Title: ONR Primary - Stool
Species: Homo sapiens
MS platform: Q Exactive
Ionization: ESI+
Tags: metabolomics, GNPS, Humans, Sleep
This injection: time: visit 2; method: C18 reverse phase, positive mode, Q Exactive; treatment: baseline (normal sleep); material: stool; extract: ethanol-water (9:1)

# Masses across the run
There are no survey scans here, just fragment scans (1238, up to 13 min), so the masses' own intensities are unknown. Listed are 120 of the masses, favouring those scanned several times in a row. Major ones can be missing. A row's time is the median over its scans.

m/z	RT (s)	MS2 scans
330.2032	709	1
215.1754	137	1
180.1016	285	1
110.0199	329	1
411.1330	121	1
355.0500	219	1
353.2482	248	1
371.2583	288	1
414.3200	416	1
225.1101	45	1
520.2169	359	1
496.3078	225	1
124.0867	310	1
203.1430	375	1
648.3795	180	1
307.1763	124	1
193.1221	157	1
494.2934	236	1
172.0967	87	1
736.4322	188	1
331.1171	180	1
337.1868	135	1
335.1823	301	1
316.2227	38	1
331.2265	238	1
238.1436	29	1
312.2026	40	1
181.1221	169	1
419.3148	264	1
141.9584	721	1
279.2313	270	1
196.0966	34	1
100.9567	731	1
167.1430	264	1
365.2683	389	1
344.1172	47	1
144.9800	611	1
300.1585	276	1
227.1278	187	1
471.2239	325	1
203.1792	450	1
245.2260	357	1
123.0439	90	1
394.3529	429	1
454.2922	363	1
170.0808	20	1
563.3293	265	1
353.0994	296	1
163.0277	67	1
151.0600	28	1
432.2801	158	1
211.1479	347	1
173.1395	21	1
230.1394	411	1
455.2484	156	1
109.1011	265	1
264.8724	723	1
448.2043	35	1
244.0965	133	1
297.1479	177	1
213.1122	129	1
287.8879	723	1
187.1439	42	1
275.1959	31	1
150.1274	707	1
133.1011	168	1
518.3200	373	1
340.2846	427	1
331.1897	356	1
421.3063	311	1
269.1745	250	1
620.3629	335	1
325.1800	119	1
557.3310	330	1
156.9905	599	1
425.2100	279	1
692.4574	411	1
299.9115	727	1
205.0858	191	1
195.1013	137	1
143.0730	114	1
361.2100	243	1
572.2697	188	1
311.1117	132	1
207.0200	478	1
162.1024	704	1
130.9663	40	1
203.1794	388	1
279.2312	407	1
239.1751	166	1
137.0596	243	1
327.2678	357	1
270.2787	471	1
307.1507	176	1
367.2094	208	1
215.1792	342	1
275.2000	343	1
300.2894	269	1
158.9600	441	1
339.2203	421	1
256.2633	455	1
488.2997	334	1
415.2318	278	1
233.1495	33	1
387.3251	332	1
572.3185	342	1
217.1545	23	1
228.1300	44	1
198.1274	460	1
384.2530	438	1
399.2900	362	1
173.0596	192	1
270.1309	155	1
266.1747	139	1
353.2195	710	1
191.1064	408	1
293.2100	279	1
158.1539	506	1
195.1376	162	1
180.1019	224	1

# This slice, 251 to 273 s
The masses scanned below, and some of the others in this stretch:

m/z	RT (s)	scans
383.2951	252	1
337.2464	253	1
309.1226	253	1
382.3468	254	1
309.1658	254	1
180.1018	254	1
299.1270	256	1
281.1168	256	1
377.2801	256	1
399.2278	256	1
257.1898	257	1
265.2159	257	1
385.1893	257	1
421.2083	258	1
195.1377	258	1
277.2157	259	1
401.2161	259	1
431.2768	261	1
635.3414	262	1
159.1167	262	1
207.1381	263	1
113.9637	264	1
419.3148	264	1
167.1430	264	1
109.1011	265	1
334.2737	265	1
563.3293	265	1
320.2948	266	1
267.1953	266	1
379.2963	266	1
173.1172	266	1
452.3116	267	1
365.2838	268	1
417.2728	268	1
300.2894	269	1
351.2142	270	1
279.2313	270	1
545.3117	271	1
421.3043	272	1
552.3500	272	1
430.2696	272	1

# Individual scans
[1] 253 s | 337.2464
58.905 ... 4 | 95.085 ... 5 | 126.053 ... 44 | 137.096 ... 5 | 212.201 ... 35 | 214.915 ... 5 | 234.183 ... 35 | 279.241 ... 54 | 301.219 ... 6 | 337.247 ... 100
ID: Fragments: 279.241 C15H32N2NaO+, 234.183 C13H25NNaO+, 212.201 C13H26NO+, 137.096 C9H13O+, 126.053 C4H9NNaO2+, 95.085 C7H11+. Likely 2-[3-(decanoylamino)propyl-dimethylazaniumyl]acetate, CCCCCCCCCC(=O)NCCC[N+](C)(C)CC(=O)[O-] (C17H34N2O3, [M+Na]+).
Possible structures for C17H34N2O3 [M+Na]+ (probability):
- 71% 2-[3-(decanoylamino)propyl-dimethylazaniumyl]acetate, CCCCCCCCCC(=O)NCCC[N+](C)(C)CC(=O)[O-]
- 29% other

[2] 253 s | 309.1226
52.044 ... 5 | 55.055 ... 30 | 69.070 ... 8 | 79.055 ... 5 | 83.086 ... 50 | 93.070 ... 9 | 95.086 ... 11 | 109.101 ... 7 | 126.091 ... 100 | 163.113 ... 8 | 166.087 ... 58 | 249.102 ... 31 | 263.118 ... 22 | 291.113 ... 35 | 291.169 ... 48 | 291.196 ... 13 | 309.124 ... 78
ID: Mass differences fit H2O to 291.113, CH2O2 to 263.118, C2H4O2 to 249.102. Peaks explained: 291.113 C18H15N2O2+, 166.087 C9H12NO2+, 83.086 C6H11+. Best ion formula, uncertain: C18H17N2O3+.

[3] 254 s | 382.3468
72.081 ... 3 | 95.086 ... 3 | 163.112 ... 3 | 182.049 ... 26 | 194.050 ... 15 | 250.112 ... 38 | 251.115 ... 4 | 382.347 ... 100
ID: By mass alone: 95.086 C7H11+, 72.081 C4H10N+. No formula scored well. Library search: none.

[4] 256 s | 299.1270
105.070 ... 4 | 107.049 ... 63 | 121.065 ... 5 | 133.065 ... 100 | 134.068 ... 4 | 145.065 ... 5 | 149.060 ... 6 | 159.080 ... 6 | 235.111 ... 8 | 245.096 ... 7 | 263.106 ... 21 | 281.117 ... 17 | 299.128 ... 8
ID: Neutral losses: H2O (water) to 281.117, H4O2 (two waters) to 263.106. C18H18O4, seen as [M+H]+. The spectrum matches Enterolactone, O=C1OCC(Cc2cccc(O)c2)C1Cc1cccc(O)c1 (MSI level 2).

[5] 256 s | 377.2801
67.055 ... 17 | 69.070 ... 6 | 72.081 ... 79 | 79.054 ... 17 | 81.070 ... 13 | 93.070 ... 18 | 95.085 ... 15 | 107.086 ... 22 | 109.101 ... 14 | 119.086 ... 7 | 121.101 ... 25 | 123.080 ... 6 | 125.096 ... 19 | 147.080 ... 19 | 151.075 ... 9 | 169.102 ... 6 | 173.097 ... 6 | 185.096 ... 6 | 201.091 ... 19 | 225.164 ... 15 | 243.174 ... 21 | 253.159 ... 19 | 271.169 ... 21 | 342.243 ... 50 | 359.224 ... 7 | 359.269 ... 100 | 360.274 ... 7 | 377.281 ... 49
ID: C22H37N2O3+; most likely C22H36N2O3 as [M+H]+. No structure assigned.

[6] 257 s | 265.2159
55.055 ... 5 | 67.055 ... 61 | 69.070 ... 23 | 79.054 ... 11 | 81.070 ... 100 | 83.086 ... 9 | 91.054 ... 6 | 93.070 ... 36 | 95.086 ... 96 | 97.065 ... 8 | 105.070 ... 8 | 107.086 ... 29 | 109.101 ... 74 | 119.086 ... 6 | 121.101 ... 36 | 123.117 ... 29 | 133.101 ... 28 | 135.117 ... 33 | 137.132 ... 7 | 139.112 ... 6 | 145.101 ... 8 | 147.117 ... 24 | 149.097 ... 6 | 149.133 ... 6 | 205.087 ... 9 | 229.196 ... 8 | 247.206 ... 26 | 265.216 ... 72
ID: Ion formula C17H29O2+; adduct and structure open.

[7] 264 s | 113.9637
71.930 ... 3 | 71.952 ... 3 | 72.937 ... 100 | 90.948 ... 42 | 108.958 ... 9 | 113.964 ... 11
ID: Probably not a sample metabolite as such: iron adduct ion, FeC2H4NO+.

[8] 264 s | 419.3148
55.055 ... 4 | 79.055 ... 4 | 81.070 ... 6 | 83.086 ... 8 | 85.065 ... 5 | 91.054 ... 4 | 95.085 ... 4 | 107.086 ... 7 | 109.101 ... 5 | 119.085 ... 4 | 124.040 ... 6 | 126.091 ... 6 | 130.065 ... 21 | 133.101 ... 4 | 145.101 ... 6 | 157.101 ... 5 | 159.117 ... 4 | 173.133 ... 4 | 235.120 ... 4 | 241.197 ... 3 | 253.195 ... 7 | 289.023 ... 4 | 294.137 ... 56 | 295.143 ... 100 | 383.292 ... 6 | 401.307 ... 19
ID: Fragment formulas: 145.101 C11H13+, 107.086 C8H11+, 83.086 C6H11+, 81.070 C6H9+. Best ion formula, uncertain: C26H43O4+. Some main peaks are unassigned, so the spectrum may be mixed.

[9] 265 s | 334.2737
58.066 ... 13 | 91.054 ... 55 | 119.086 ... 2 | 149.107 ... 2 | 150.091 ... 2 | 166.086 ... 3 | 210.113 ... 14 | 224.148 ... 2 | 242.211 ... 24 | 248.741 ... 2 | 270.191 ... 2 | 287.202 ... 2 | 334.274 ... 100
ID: Assigned ions: 242.211 C14H28NO2+, 166.086 C9H12NO2+, 91.054 C7H7+, 58.066 C3H8N+. C21H36NO2+; most likely C21H36NO2 as [M]+. No structure assigned.
Possible structures for C21H36NO2 [M]+ (probability):
- 18% C[N+](C)(CCCCCCCCCCCC(=O)O)Cc1ccccc1 (in silico)
- 82% other

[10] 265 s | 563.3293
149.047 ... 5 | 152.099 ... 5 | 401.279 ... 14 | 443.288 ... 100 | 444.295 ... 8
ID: Mass differences fit C6H10O5 to 401.279. Peaks explained: 444.295 C23H42NO7+, 443.288 C24H40N2NaO4+. C28H48N2NaO8+; most likely C28H48N2O8 as [M+Na]+. No structure assigned.

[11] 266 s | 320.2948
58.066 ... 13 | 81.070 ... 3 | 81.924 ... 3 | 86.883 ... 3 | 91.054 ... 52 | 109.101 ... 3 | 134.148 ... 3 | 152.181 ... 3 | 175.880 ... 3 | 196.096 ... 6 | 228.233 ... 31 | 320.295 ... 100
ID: Assigned product ions: 228.233 C14H30NO+, 91.054 C7H7+. C21H38NO+; most likely C21H38NO as [M]+. No structure assigned.
Possible structures for C21H38NO [M]+ (probability):
- 48% benzyl-(12-hydroxydodecyl)-dimethylazanium, C[N+](C)(CCCCCCCCCCCCO)Cc1ccccc1
- 12% benzyl-(2-hydroxydodecyl)-dimethylazanium, CCCCCCCCCCC(O)C[N+](C)(C)Cc1ccccc1
- 10% benzyl-(11-hydroxydodecyl)-dimethylazanium, CC(O)CCCCCCCCCC[N+](C)(C)Cc1ccccc1
- 30% other

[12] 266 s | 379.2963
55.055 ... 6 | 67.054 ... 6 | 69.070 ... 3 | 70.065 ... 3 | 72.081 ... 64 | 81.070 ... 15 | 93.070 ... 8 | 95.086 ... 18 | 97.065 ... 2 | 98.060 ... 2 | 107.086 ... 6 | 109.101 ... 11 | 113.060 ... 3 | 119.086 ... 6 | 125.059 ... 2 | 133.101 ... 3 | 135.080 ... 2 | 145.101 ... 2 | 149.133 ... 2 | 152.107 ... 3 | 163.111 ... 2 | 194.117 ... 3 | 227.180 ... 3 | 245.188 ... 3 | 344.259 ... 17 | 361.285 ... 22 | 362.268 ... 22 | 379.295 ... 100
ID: Mass differences fit H2O to 361.285, H2O + NH3 to 344.259. C22H39N2O3+; most likely C22H38N2O3 as [M+H]+. No structure assigned.

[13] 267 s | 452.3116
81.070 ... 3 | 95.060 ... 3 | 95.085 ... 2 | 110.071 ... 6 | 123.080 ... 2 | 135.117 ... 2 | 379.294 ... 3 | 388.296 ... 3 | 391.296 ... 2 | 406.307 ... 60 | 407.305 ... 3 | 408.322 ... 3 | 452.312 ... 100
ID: Mass differences fit CH2O2 to 406.307. C24H42N3O5+; most likely C24H41N3O5 as [M+H]+. No structure assigned.
Possible structures for C24H41N3O5 [M+H]+ (probability):
- 17% O=C(O)CCCCCCCCCCCCCCCCC(=O)NC(Cc1cnc[nH]1)C(=O)O (in silico)
- 83% other

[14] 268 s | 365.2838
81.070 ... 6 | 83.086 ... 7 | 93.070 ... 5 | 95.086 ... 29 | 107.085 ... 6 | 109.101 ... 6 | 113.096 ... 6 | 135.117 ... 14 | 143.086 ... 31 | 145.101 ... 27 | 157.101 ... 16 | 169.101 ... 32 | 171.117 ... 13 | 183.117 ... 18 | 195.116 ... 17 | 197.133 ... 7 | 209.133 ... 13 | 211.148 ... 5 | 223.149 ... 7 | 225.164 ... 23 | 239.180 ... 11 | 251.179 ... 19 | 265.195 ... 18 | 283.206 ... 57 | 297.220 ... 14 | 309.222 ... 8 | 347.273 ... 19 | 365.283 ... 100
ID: Ion formula C26H37O+; adduct and structure open.

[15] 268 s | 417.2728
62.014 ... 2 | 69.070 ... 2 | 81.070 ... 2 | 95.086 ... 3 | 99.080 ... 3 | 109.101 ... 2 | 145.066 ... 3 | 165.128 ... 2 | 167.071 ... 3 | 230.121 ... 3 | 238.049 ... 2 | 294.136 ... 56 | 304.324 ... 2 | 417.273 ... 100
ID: Ion formula C22H38N2NaO4+; adduct and structure open. This ion alone may not settle the call.

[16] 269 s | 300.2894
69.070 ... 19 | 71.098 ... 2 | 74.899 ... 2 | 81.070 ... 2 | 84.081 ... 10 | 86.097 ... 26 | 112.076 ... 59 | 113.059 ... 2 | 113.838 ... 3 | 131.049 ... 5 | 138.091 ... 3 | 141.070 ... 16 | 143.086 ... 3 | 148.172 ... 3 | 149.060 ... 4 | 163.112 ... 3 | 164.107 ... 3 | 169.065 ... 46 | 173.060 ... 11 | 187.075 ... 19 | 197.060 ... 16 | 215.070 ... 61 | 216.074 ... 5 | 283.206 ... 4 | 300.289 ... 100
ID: Best ion formula, uncertain: C18H38NO2+. Possibly formed in the source.

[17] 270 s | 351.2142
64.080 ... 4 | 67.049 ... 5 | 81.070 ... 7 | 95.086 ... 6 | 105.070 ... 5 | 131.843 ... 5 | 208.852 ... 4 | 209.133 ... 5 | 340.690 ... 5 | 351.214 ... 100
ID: Best ion formula, uncertain: C18H32NaO5+. This ion alone may not settle the call.

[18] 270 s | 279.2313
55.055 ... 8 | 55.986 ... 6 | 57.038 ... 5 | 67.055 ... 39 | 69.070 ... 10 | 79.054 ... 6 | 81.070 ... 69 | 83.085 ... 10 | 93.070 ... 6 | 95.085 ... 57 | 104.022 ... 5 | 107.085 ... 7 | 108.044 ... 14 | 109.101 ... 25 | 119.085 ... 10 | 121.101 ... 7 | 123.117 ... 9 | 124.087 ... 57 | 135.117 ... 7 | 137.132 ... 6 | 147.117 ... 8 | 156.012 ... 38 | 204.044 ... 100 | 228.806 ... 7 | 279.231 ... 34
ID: Ion formula C18H31O2+; adduct and structure open.

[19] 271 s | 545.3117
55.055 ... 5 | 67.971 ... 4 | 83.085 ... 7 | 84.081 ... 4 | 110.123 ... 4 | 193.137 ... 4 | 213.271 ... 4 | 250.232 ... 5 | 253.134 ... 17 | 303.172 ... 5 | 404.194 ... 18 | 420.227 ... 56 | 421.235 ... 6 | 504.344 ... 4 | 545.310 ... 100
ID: By mass alone: 84.081 C5H10N+, 83.085 C6H11+, 55.055 C4H7+. No formula scored well. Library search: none.

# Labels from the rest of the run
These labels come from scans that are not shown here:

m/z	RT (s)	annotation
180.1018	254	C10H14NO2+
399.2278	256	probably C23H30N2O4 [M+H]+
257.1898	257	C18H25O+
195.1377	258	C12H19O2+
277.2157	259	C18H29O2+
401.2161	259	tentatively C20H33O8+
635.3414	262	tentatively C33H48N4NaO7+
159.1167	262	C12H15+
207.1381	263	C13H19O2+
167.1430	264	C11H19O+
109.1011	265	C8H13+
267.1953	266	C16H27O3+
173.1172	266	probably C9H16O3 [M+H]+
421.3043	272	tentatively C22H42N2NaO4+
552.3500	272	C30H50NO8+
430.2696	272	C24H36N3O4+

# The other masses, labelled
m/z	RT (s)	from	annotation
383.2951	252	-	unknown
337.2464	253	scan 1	likely 2-[3-(decanoylamino)propyl-dimethylazaniumyl]acetate, C17H34N2O3 [M+Na]+, usually a lab contaminant
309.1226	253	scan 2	tentatively C18H17N2O3+
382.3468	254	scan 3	unknown
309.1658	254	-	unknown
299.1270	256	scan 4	putatively Enterolactone, C18H18O4 [M+H]+
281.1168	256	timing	probably [M+H-H2O]+ of the molecule that gives 299.1270 (putatively Enterolactone)
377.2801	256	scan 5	probably C22H36N2O3 [M+H]+
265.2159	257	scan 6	C17H29O2+
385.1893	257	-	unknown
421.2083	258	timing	probably [M+Na]+ of the molecule that gives 399.2278 (C23H30N2O4)
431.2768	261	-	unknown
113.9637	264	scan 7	probably an iron adduct ion
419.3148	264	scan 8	tentatively C26H43O4+ (the spectrum may be mixed)
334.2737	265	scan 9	probably C21H36NO2 [M]+
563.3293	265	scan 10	probably C28H48N2O8 [M+Na]+
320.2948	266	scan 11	probably C21H38NO [M]+
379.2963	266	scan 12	probably C22H38N2O3 [M+H]+
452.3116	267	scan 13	probably C24H41N3O5 [M+H]+
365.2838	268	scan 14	C26H37O+
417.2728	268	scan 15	probably C22H38N2NaO4+
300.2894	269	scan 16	tentatively C18H38NO2+
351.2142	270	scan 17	tentatively C18H32NaO5+
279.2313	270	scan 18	C18H31O2+
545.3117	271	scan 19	unknown

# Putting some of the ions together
- At 256 s, 2 masses probably come from one molecule, putatively Enterolactone (C18H18O4): 299.1270 [M+H]+ and 281.1168 [M+H-H2O]+.
- At 256 s, 2 masses probably come from one molecule, C23H30N2O4: 399.2278 [M+H]+ and 421.2083 [M+Na]+.